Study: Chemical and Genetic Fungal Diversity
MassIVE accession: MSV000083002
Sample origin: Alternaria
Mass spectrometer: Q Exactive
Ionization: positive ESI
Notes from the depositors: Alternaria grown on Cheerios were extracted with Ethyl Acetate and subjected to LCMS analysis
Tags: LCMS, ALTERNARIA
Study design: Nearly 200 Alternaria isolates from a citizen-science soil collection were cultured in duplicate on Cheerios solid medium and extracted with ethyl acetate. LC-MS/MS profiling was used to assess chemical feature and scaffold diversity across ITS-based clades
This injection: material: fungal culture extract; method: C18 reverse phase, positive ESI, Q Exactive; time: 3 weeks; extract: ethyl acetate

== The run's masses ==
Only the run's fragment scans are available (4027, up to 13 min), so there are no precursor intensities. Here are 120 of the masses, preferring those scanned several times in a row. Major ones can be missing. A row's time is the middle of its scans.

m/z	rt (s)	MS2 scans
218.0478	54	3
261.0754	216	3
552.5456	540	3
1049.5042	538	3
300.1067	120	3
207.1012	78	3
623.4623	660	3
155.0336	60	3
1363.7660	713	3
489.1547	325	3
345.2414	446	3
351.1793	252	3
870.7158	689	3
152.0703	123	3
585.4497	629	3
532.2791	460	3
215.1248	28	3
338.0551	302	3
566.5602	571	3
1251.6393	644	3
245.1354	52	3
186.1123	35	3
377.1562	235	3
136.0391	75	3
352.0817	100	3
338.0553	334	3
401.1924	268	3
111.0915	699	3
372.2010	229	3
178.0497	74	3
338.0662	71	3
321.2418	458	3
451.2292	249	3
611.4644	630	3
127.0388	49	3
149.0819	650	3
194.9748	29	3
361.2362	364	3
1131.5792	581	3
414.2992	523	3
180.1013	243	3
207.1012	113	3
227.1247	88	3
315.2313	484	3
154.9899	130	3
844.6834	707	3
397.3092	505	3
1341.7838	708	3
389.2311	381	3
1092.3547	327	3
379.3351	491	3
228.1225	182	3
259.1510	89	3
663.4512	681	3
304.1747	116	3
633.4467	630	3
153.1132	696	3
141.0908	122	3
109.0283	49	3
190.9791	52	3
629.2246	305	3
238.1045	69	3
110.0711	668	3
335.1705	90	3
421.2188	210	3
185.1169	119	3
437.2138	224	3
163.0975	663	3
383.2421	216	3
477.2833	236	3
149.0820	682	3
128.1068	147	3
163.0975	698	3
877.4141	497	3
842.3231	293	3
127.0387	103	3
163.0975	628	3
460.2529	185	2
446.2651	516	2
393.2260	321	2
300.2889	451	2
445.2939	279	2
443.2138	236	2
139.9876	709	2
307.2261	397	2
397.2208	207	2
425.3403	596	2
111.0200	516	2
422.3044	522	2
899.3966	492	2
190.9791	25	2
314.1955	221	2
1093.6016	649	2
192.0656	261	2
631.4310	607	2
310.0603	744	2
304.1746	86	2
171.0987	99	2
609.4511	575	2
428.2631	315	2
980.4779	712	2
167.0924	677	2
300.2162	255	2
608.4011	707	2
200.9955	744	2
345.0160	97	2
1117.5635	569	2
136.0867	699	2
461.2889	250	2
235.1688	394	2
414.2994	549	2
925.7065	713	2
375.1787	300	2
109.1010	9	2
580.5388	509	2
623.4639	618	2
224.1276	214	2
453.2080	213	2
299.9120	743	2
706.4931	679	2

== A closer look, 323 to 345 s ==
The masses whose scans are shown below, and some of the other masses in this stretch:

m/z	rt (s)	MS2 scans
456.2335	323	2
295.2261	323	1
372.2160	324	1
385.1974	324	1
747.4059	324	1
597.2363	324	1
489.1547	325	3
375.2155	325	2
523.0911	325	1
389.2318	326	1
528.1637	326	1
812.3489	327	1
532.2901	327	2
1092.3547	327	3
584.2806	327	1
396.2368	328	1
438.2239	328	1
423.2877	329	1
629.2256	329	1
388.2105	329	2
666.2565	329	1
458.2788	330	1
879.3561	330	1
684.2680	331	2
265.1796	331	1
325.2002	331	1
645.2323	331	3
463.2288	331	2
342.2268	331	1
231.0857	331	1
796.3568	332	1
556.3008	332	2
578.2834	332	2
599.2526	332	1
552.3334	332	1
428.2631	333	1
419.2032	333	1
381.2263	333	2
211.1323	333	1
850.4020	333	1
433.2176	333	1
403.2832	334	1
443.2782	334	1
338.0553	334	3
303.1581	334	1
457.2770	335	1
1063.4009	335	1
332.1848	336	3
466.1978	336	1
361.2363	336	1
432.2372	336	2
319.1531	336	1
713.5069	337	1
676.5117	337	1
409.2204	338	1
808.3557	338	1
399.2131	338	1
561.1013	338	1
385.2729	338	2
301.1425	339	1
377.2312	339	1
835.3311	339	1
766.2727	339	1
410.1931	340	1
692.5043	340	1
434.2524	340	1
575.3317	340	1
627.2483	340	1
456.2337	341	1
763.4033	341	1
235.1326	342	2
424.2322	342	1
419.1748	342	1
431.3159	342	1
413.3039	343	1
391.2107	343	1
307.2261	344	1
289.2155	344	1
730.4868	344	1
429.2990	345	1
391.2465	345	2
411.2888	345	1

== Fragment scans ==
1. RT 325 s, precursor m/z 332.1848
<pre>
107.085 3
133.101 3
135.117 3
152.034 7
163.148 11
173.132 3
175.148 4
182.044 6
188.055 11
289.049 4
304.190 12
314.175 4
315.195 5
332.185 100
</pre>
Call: The ion is C19H26NO4+. Estimated probability 1.00.
Peak formulas, by exact mass:
  107.085 C8H11+
  133.101 C10H13+
  135.117 C10H15+
  152.034 C7H6NO3+
  163.148 C12H19+
  173.132 C13H17+
  175.148 C13H19+
  182.044 C8H8NO4+
  304.190 C18H26NO3+ loss of CO
  314.175 C19H24NO3+ loss of H2O
  332.185 C19H26NO4+ precursor

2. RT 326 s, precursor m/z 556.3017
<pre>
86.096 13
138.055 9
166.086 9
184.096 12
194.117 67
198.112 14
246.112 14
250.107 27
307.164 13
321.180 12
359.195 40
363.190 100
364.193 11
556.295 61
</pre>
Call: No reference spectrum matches. No confident formula. Small ions: 138.055 C7H8NO2+, 86.096 C5H12N+.

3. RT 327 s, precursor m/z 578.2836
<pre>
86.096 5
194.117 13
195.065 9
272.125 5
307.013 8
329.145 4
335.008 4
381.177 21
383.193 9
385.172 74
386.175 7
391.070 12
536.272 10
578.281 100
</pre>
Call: Best ion formula, uncertain: C30H41N3NaO7+. A better scan would help confirm this. Estimated probability 0.74.
Peak formulas, by exact mass:
  86.096 C5H12N+
  194.117 C11H16NO2+
  195.065 C10H11O4+
  272.125 C14H19NNaO3+
  381.177 C20H26N2NaO4+
  383.193 C20H28N2NaO4+
  385.172 C19H26N2NaO5+
  536.272 C28H39N3NaO6+ loss of C2H2O
  578.281 C30H41N3NaO7+ precursor

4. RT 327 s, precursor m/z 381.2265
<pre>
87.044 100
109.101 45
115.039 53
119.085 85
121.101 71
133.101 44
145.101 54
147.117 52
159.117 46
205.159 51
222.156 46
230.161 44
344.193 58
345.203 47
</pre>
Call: Best ion formula, uncertain: C21H33O6+. Estimated probability 0.60.
Peak formulas, by exact mass:
  87.044 C4H7O2+
  109.101 C8H13+
  115.039 C5H7O3+
  119.085 C9H11+
  133.101 C10H13+
  145.101 C11H13+
  147.117 C11H15+
  159.117 C12H15+
  205.159 C14H21O+

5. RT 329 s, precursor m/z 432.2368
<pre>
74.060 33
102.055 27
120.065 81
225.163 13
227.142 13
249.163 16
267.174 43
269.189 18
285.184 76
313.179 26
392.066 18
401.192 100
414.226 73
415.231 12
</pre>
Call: The ion is C24H34NO6+. Estimated probability 1.00.
Peak formulas, by exact mass:
  74.060 C3H8NO+
  102.055 C4H8NO2+
  120.065 C4H10NO3+
  225.163 C17H21+
  227.142 C16H19O+
  249.163 C19H21+
  267.174 C19H23O+
  269.189 C19H25O+
  285.184 C19H25O2+
  313.179 C20H25O3+
  414.226 C24H32NO5+ loss of H2O

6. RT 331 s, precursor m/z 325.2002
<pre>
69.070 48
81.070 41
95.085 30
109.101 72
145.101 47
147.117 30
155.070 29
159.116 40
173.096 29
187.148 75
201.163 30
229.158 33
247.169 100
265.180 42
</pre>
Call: Ion C18H29O5+, likely [M+H]+ of C18H28O5; structure open. Estimated probability 0.87.
Peak formulas, by exact mass:
  69.070 C5H9+
  81.070 C6H9+
  95.085 C7H11+
  109.101 C8H13+
  145.101 C11H13+
  147.117 C11H15+
  155.070 C8H11O3+
  159.116 C12H15+
  173.096 C12H13O+
  187.148 C14H19+
  201.163 C15H21+
  229.158 C16H21O+
  247.169 C16H23O2+ loss of C2H6O3
  265.180 C16H25O3+ loss of C2H4O2

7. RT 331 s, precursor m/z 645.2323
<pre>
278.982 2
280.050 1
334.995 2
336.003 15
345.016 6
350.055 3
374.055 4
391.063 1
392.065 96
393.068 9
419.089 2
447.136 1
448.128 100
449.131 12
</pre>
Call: Best ion formula, uncertain: C33H39O13+. The selected precursor is its M+2 isotope peak.

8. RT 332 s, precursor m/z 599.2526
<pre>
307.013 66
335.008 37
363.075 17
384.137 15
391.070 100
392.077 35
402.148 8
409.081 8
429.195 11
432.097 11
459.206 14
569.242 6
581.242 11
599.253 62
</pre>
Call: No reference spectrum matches. Candidate ion formulas, none certain: C30H39N4O7S+ 0.10. Losses from the precursor: H2O to 581.242.

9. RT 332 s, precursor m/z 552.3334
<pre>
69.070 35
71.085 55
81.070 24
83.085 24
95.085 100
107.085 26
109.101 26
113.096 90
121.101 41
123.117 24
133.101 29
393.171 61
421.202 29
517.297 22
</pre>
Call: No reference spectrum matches. Candidate ion formulas, none certain: C30H50NO6S+ 0.76. Assuming C30H50NO6S+: fragments: 517.297 C30H45O5S+, 421.202 C23H33O5S+, 393.171 C21H29O5S+, 133.101 C10H13+, 123.117 C9H15+, 113.096 C7H13O+, 109.101 C8H13+, 107.085 C8H11+, 95.085 C7H11+, 83.085 C6H11+, 81.070 C6H9+, 71.085 C5H11+, 69.070 C5H9+. Losses from the precursor: H2O + NH3 to 517.297.

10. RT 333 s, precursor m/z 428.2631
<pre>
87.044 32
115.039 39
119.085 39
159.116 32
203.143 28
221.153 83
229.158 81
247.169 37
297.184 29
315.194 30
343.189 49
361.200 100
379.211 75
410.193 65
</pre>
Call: The ion is C22H38NO7+. Estimated probability 0.96.
Peak formulas, by exact mass:
  87.044 C4H7O2+
  115.039 C5H7O3+
  119.085 C9H11+
  159.116 C12H15+
  203.143 C14H19O+
  221.153 C14H21O2+
  229.158 C16H21O+
  247.169 C16H23O2+
  297.184 C20H25O2+
  315.194 C20H27O3+
  343.189 C21H27O4+
  361.200 C21H29O5+
  379.211 C21H31O6+

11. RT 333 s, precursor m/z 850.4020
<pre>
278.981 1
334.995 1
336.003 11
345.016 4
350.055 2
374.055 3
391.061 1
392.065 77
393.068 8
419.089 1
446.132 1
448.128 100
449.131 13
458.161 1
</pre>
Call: Best ion formula, uncertain: C46H60NO14+. This ion alone may not settle the call.

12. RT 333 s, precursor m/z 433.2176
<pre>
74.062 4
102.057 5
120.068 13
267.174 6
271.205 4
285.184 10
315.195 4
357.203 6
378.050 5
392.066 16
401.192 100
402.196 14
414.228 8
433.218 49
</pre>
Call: Ion C22H34NaO7+, likely [M+Na]+ of C22H34O7; structure open. This ion alone may not settle the call. Estimated probability 0.86.
Peak formulas, by exact mass:
  267.174 C19H23O+
  271.205 C19H27O+
  285.184 C19H25O2+
  315.195 C20H27O3+
  357.203 C20H30NaO4+ loss of C2H4O3
  401.192 C21H30NaO6+ loss of CH4O
  433.218 C22H34NaO7+ precursor

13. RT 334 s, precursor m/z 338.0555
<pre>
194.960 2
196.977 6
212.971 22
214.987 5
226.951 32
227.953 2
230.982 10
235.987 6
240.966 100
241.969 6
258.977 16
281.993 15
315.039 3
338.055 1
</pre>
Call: Reads as inorganic or metal-containing ion. Estimated probability 0.80.

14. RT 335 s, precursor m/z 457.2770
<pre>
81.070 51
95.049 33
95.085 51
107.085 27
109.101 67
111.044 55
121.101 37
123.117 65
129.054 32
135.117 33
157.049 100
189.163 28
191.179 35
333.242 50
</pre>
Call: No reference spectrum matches. No confident formula. Small ions: 157.049 C7H9O4+, 135.117 C10H15+, 129.054 C6H9O3+, 123.117 C9H15+, 111.044 C6H7O2+, 109.101 C8H13+, 107.085 C8H11+, 95.085 C7H11+, 95.049 C6H7O+, 81.070 C6H9+.

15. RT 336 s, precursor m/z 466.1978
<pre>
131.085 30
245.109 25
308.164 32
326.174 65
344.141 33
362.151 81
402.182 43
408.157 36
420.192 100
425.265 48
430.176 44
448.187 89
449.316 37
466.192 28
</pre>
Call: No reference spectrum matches. Candidate ion formulas, none certain: C23H33NO7P+ 0.78; C28H29NNaO4+ 0.09. If right, neutral C23H32NO7P, [M+H]+. Assuming C23H33NO7P+: assigned product ions: 448.187 C23H31NO6P+, 430.176 C23H29NO5P+, 420.192 C22H31NO5P+, 408.157 C20H27NO6P+, 402.182 C22H29NO4P+, 362.151 C19H25NO4P+, 344.141 C19H23NO3P+, 326.174 C20H24NO3+, 308.164 C20H22NO2+, 131.085 C10H11+. Losses from the precursor: H2O to 448.187, 2 H2O to 430.176, CH2O2 to 420.192, CH2O2 + H2O to 402.182.

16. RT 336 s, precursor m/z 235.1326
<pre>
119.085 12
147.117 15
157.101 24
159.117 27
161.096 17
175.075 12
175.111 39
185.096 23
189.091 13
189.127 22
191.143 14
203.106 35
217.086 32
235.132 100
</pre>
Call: Ion C14H19O3+, likely [M+H]+ of C14H18O3; structure open. Estimated probability 0.88. Likely class: Pyrans.
Peak formulas, by exact mass:
  119.085 C9H11+
  147.117 C11H15+ loss of C3H4O3
  157.101 C12H13+ loss of C2H6O3
  159.117 C12H15+ loss of C2H4O3
  161.096 C11H13O+ loss of C3H6O2
  175.075 C11H11O2+ loss of C3H8O
  175.111 C12H15O+ loss of C2H4O2
  185.096 C13H13O+
  189.091 C12H13O2+ loss of C2H6O
  189.127 C13H17O+ loss of CH2O2
  191.143 C13H19O+ loss of CO2
  203.106 C13H15O2+ loss of CH4O
  235.132 C14H19O3+ precursor
Candidates for C14H18O3 [M+H]+, with the chance of each:
  Phomenin B, CC=C(C)C=C(C)c1cc(OC)c(C)c(=O)o1: 0.28
  CC=C(C)C=C(C)c1oc(=O)cc(OC)c1C: 0.14
  CCC=C(C)C=Cc1cc(OC)c(C)c(=O)o1: 0.04
  something else: 0.54

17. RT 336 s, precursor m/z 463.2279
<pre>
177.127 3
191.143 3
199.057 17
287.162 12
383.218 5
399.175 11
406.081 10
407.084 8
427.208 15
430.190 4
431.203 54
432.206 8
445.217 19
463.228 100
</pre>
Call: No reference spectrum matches. No confident formula. Losses from the precursor: H2O to 445.217, CH4O to 431.203, 2 H2O to 427.208.

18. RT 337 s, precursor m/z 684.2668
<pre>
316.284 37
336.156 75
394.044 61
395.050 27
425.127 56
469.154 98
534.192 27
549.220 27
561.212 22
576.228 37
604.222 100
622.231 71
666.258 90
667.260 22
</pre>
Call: Formula C33H38FN5O10 ([M+H]+), rings plus double bonds: 17. No structure assigned.
Peak formulas, by exact mass:
  336.156 C13H23FN3O6+
  394.044 C16H11FN2O9+•
  425.127 C23H20FNO6+•
  469.154 C25H24FNO7+•
  576.228 C26H34N5O10+
  666.258 C33H37FN5O9+ loss of H2O

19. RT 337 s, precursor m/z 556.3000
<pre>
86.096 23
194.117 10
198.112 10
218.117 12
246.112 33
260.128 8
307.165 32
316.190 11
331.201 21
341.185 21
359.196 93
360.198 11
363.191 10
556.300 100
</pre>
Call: Best ion formula, uncertain: C30H42N3O7+. This ion alone may not settle the call. Estimated probability 0.79.
Peak formulas, by exact mass:
  86.096 C5H12N+
  194.117 C11H16NO2+
  198.112 C10H16NO3+
  218.117 C13H16NO2+
  246.112 C14H16NO3+
  260.128 C15H18NO3+
  307.165 C16H23N2O4+
  316.190 C19H26NO3+
  331.201 C19H27N2O3+
  341.185 C20H25N2O3+
  359.196 C20H27N2O4+
  363.191 C19H27N2O5+
  556.300 C30H42N3O7+ precursor

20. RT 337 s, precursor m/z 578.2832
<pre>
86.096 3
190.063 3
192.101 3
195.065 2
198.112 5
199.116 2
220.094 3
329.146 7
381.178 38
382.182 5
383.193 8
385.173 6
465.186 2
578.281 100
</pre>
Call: Best ion formula, uncertain: C30H41N3NaO7+. Estimated probability 0.81.
Peak formulas, by exact mass:
  86.096 C5H12N+
  190.063 C12H9NNa+
  192.101 C11H14NO2+
  195.065 C10H11O4+
  198.112 C10H16NO3+
  220.094 C10H15NNaO3+
  329.146 C16H22N2NaO4+
  381.178 C20H26N2NaO4+
  383.193 C20H28N2NaO4+
  385.173 C19H26N2NaO5+
  578.281 C30H41N3NaO7+ precursor

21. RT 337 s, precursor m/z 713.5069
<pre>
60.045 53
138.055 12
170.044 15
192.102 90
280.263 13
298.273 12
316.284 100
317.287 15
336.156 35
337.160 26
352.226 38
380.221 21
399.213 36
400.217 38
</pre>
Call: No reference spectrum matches. No confident formula. Small ions: 170.044 C7H8NO4+, 138.055 C7H8NO2+, 60.045 C2H6NO+.

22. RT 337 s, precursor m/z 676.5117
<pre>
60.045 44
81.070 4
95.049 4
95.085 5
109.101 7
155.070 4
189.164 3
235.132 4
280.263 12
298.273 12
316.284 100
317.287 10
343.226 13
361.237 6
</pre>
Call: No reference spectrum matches. Candidate ion formulas, none certain: C40H70NO7+ 0.59. If right, neutral C40H69NO7, [M+H]+. Assuming C40H70NO7+: assigned product ions: 361.237 C22H33O4+, 343.226 C22H31O3+, 316.284 C18H38NO3+, 298.273 C18H36NO2+, 280.263 C18H34NO+, 109.101 C8H13+, 95.085 C7H11+, 81.070 C6H9+, 60.045 C2H6NO+.

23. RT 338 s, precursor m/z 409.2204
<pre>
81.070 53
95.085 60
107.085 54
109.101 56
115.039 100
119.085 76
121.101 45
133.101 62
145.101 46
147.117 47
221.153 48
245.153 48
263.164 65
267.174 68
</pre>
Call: Best ion formula, uncertain: C22H33O7+. Estimated probability 0.58.
Peak formulas, by exact mass:
  81.070 C6H9+
  95.085 C7H11+
  107.085 C8H11+
  109.101 C8H13+
  115.039 C5H7O3+
  119.085 C9H11+
  133.101 C10H13+
  145.101 C11H13+
  147.117 C11H15+
  221.153 C14H21O2+
  245.153 C16H21O2+
  263.164 C16H23O3+
  267.174 C19H23O+

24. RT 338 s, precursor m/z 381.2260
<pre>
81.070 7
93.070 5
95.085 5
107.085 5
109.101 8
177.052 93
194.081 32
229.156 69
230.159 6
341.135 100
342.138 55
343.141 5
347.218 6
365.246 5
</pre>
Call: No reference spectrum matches. No confident formula. Small ions: 109.101 C8H13+, 95.085 C7H11+, 81.070 C6H9+.

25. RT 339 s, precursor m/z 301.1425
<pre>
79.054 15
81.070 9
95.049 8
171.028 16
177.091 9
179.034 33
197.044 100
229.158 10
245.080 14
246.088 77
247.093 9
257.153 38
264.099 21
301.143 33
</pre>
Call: Best ion formula, uncertain: C18H21O4+. Estimated probability 0.78.
Peak formulas, by exact mass:
  79.054 C6H7+
  81.070 C6H9+
  95.049 C6H7O+
  177.091 C11H13O2+
  179.034 C9H7O4+
  229.158 C16H21O+ loss of C2O3
  245.080 C14H13O4+ loss of C4H8
  246.088 C14H14O4+•
  257.153 C17H21O2+ loss of CO2
  301.143 C18H21O4+ precursor

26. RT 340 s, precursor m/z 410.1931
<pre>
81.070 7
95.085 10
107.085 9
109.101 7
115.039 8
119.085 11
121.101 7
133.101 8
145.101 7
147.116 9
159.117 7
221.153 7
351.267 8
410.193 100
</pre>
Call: Best ion formula, uncertain: C22H29NNaO5+. This ion alone may not settle the call. Estimated probability 0.85.
Peak formulas, by exact mass:
  81.070 C6H9+
  95.085 C7H11+
  107.085 C8H11+
  109.101 C8H13+
  115.039 C5H7O3+
  119.085 C9H11+
  133.101 C10H13+
  145.101 C11H13+
  147.116 C11H15+
  159.117 C12H15+
  221.153 C14H21O2+
  410.193 C22H29NNaO5+ precursor

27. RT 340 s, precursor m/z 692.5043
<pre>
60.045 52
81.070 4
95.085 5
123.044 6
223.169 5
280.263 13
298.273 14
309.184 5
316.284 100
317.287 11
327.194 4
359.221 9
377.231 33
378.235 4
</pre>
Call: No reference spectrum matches. No confident formula. Small ions: 123.044 C7H7O2+, 60.045 C2H6NO+.

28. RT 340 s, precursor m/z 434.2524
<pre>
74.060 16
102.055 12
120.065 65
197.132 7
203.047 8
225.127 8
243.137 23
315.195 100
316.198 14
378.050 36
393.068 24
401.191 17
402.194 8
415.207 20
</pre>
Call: Ion C24H36NO6+, likely [M+H]+ of C24H35NO6; structure open. Estimated probability 0.89.
Peak formulas, by exact mass:
  74.060 C3H8NO+
  102.055 C4H8NO2+
  120.065 C4H10NO3+
  197.132 C15H17+
  225.127 C16H17O+
  243.137 C16H19O2+
  315.195 C20H27O3+

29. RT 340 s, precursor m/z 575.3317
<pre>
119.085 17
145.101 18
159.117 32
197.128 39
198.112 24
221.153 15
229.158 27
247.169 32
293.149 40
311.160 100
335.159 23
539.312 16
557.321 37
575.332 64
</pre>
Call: Best ion formula, uncertain: C31H47N2O8+. Estimated probability 0.84.
Peak formulas, by exact mass:
  119.085 C9H11+
  145.101 C11H13+
  159.117 C12H15+
  197.128 C10H17N2O2+
  198.112 C10H16NO3+
  221.153 C14H21O2+
  229.158 C16H21O+
  247.169 C16H23O2+
  293.149 C15H21N2O4+
  311.160 C15H23N2O5+
  335.159 C17H23N2O5+
  539.312 C31H43N2O6+ loss of 2 H2O
  557.321 C31H45N2O7+ loss of H2O
  575.332 C31H47N2O8+ precursor

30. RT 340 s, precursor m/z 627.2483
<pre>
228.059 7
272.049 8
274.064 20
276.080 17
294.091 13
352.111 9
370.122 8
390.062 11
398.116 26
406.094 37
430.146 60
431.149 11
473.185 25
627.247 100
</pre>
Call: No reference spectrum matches. No confident formula.

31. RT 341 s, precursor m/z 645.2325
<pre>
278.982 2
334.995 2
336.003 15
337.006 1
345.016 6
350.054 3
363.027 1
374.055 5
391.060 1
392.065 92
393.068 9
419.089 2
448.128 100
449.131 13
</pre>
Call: Best ion formula, uncertain: C33H39O13+. The selected precursor is its M+2 isotope peak.

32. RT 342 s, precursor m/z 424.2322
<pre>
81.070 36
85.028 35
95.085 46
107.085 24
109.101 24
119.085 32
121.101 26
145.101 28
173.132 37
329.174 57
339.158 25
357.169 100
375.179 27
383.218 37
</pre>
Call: Ion C22H34NO7+, likely [M+NH4]+ of C22H30O7; structure open. Estimated probability 0.96.
Peak formulas, by exact mass:
  81.070 C6H9+
  85.028 C4H5O2+
  95.085 C7H11+
  107.085 C8H11+
  109.101 C8H13+
  119.085 C9H11+
  145.101 C11H13+
  173.132 C13H17+
  329.174 C20H25O4+
  339.158 C21H23O4+
  357.169 C21H25O5+
  375.179 C21H27O6+

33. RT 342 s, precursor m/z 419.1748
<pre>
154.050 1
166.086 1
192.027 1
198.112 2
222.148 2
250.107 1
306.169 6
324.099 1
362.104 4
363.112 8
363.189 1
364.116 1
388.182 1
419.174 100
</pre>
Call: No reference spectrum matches. No confident formula. Losses from the precursor: C4H8 to 363.112. Small ions: 154.050 C7H8NO3+.

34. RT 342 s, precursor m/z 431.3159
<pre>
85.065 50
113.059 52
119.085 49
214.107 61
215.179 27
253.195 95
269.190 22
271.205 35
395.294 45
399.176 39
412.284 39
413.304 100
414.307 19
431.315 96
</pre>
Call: Ion C27H43O4+, likely [M+H]+ of C27H42O4; structure open. Estimated probability 0.80. Likely class: Steroids and steroid derivatives.
Peak formulas, by exact mass:
  85.065 C5H9O+
  113.059 C6H9O2+
  119.085 C9H11+
  215.179 C16H23+
  253.195 C19H25+
  269.190 C19H25O+
  271.205 C19H27O+
  395.294 C27H39O2+ loss of 2 H2O
  413.304 C27H41O3+ loss of H2O
  431.315 C27H43O4+ precursor

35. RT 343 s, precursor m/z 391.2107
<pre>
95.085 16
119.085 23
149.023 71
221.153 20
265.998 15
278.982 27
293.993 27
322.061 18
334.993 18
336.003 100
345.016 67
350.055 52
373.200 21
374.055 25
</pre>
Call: Reads as metal adduct ion. Estimated probability 0.53.

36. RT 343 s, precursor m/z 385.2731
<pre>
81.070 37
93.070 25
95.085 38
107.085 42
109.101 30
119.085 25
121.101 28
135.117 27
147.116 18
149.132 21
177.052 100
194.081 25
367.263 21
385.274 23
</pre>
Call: The ion is C25H37O3+. Estimated probability 1.00.
Peak formulas, by exact mass:
  81.070 C6H9+
  93.070 C7H9+
  95.085 C7H11+
  107.085 C8H11+
  109.101 C8H13+
  119.085 C9H11+
  135.117 C10H15+
  147.116 C11H15+
  149.132 C11H17+
  367.263 C25H35O2+ loss of H2O
  385.274 C25H37O3+ precursor

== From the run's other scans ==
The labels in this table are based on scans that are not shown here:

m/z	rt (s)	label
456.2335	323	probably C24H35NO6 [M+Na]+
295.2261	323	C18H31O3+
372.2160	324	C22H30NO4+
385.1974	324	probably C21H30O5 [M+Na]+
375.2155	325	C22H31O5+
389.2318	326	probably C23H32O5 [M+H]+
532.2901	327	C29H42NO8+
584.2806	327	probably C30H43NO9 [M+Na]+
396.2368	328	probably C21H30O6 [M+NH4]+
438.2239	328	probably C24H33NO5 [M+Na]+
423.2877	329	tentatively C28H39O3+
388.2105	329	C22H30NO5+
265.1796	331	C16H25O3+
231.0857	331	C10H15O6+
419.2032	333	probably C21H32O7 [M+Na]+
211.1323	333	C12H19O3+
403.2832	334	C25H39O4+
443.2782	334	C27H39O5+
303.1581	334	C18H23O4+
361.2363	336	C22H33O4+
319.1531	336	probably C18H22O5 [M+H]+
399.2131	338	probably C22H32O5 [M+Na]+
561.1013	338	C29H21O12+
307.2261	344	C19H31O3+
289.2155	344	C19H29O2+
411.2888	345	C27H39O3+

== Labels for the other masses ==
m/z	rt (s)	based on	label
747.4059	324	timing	probably [2M+Na]+ of the molecule that gives 385.1974 (C21H30O5)
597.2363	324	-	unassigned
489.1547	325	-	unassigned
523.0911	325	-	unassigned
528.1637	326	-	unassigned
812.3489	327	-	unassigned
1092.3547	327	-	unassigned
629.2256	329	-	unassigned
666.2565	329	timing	probably [M+H-H2O]+ of the molecule that gives 684.2680 (C33H38FN5O10)
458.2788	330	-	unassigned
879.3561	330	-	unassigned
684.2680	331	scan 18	probably C33H38FN5O10 [M+H]+
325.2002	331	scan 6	probably C18H28O5 [M+H]+
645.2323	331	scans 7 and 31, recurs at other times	perhaps an isotope peak of C33H39O13+ (perhaps background, or a peak's tail)
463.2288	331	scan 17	unassigned
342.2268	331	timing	probably [M+NH4]+ of the molecule that gives 325.2002 (C18H28O5)
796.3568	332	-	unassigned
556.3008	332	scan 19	tentatively C30H42N3O7+
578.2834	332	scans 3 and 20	tentatively C30H41N3NaO7+
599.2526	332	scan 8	unassigned
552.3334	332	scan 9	unassigned
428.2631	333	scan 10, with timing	probably [M+NH4]+ of the molecule that gives 433.2176 (C22H34O7)
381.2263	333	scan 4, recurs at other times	tentatively C21H33O6+ (perhaps background, or a peak's tail)
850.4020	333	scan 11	tentatively C46H60NO14+
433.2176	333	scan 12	probably C22H34O7 [M+Na]+
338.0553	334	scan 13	probably an inorganic or metal-containing ion
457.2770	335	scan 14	unassigned
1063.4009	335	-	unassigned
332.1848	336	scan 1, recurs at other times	C19H26NO4+ (perhaps background, or a peak's tail)
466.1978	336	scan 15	unassigned
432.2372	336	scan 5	C24H34NO6+
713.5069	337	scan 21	unassigned
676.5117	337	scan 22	unassigned
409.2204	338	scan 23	tentatively C22H33O7+
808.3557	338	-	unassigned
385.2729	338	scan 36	C25H37O3+
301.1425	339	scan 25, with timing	probably [M+H-H2O]+ of the molecule that gives 319.1531 (C18H22O5)
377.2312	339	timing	probably [M+H]+ of the molecule that gives 399.2131 (C22H32O5)
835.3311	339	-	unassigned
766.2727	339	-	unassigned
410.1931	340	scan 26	tentatively C22H29NNaO5+
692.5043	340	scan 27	unassigned
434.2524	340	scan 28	probably C24H35NO6 [M+H]+
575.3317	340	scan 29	tentatively C31H47N2O8+
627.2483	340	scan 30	unassigned
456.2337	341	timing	probably [M+Na]+ of the molecule that gives 434.2524 (C24H35NO6)
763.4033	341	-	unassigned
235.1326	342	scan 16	probably C14H18O3 [M+H]+
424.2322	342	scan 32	probably C22H30O7 [M+NH4]+
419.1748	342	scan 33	unassigned
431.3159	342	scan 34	probably C27H42O4 [M+H]+
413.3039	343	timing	probably [M+H-H2O]+ of the molecule that gives 431.3159 (C27H42O4)
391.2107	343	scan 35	probably a metal adduct ion
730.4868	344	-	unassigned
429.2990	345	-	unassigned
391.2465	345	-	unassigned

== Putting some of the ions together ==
- At 324 s, 2 masses probably come from one molecule, C21H30O5: 385.1974 [M+Na]+ and 747.4059 [2M+Na]+.
- At 331 s, 2 masses probably come from one molecule, C33H38FN5O10: 684.2680 [M+H]+ and 666.2565 [M+H-H2O]+.
- At 331 s, 2 masses probably come from one molecule, C18H28O5: 325.2002 [M+H]+ and 342.2268 [M+NH4]+.
- At 333 s, 2 masses probably come from one molecule, C22H34O7: 433.2176 [M+Na]+ and 428.2631 [M+NH4]+.
- At 336 s, 2 masses probably come from one molecule, C18H22O5: 319.1531 [M+H]+ and 301.1425 [M+H-H2O]+.
- At 338 s, 2 masses probably come from one molecule, C22H32O5: 399.2131 [M+Na]+ and 377.2312 [M+H]+.
- At 340 s, 2 masses probably come from one molecule, C24H35NO6: 434.2524 [M+H]+ and 456.2337 [M+Na]+.
- At 342 s, 2 masses probably come from one molecule, C27H42O4: 431.3159 [M+H]+ and 413.3039 [M+H-H2O]+.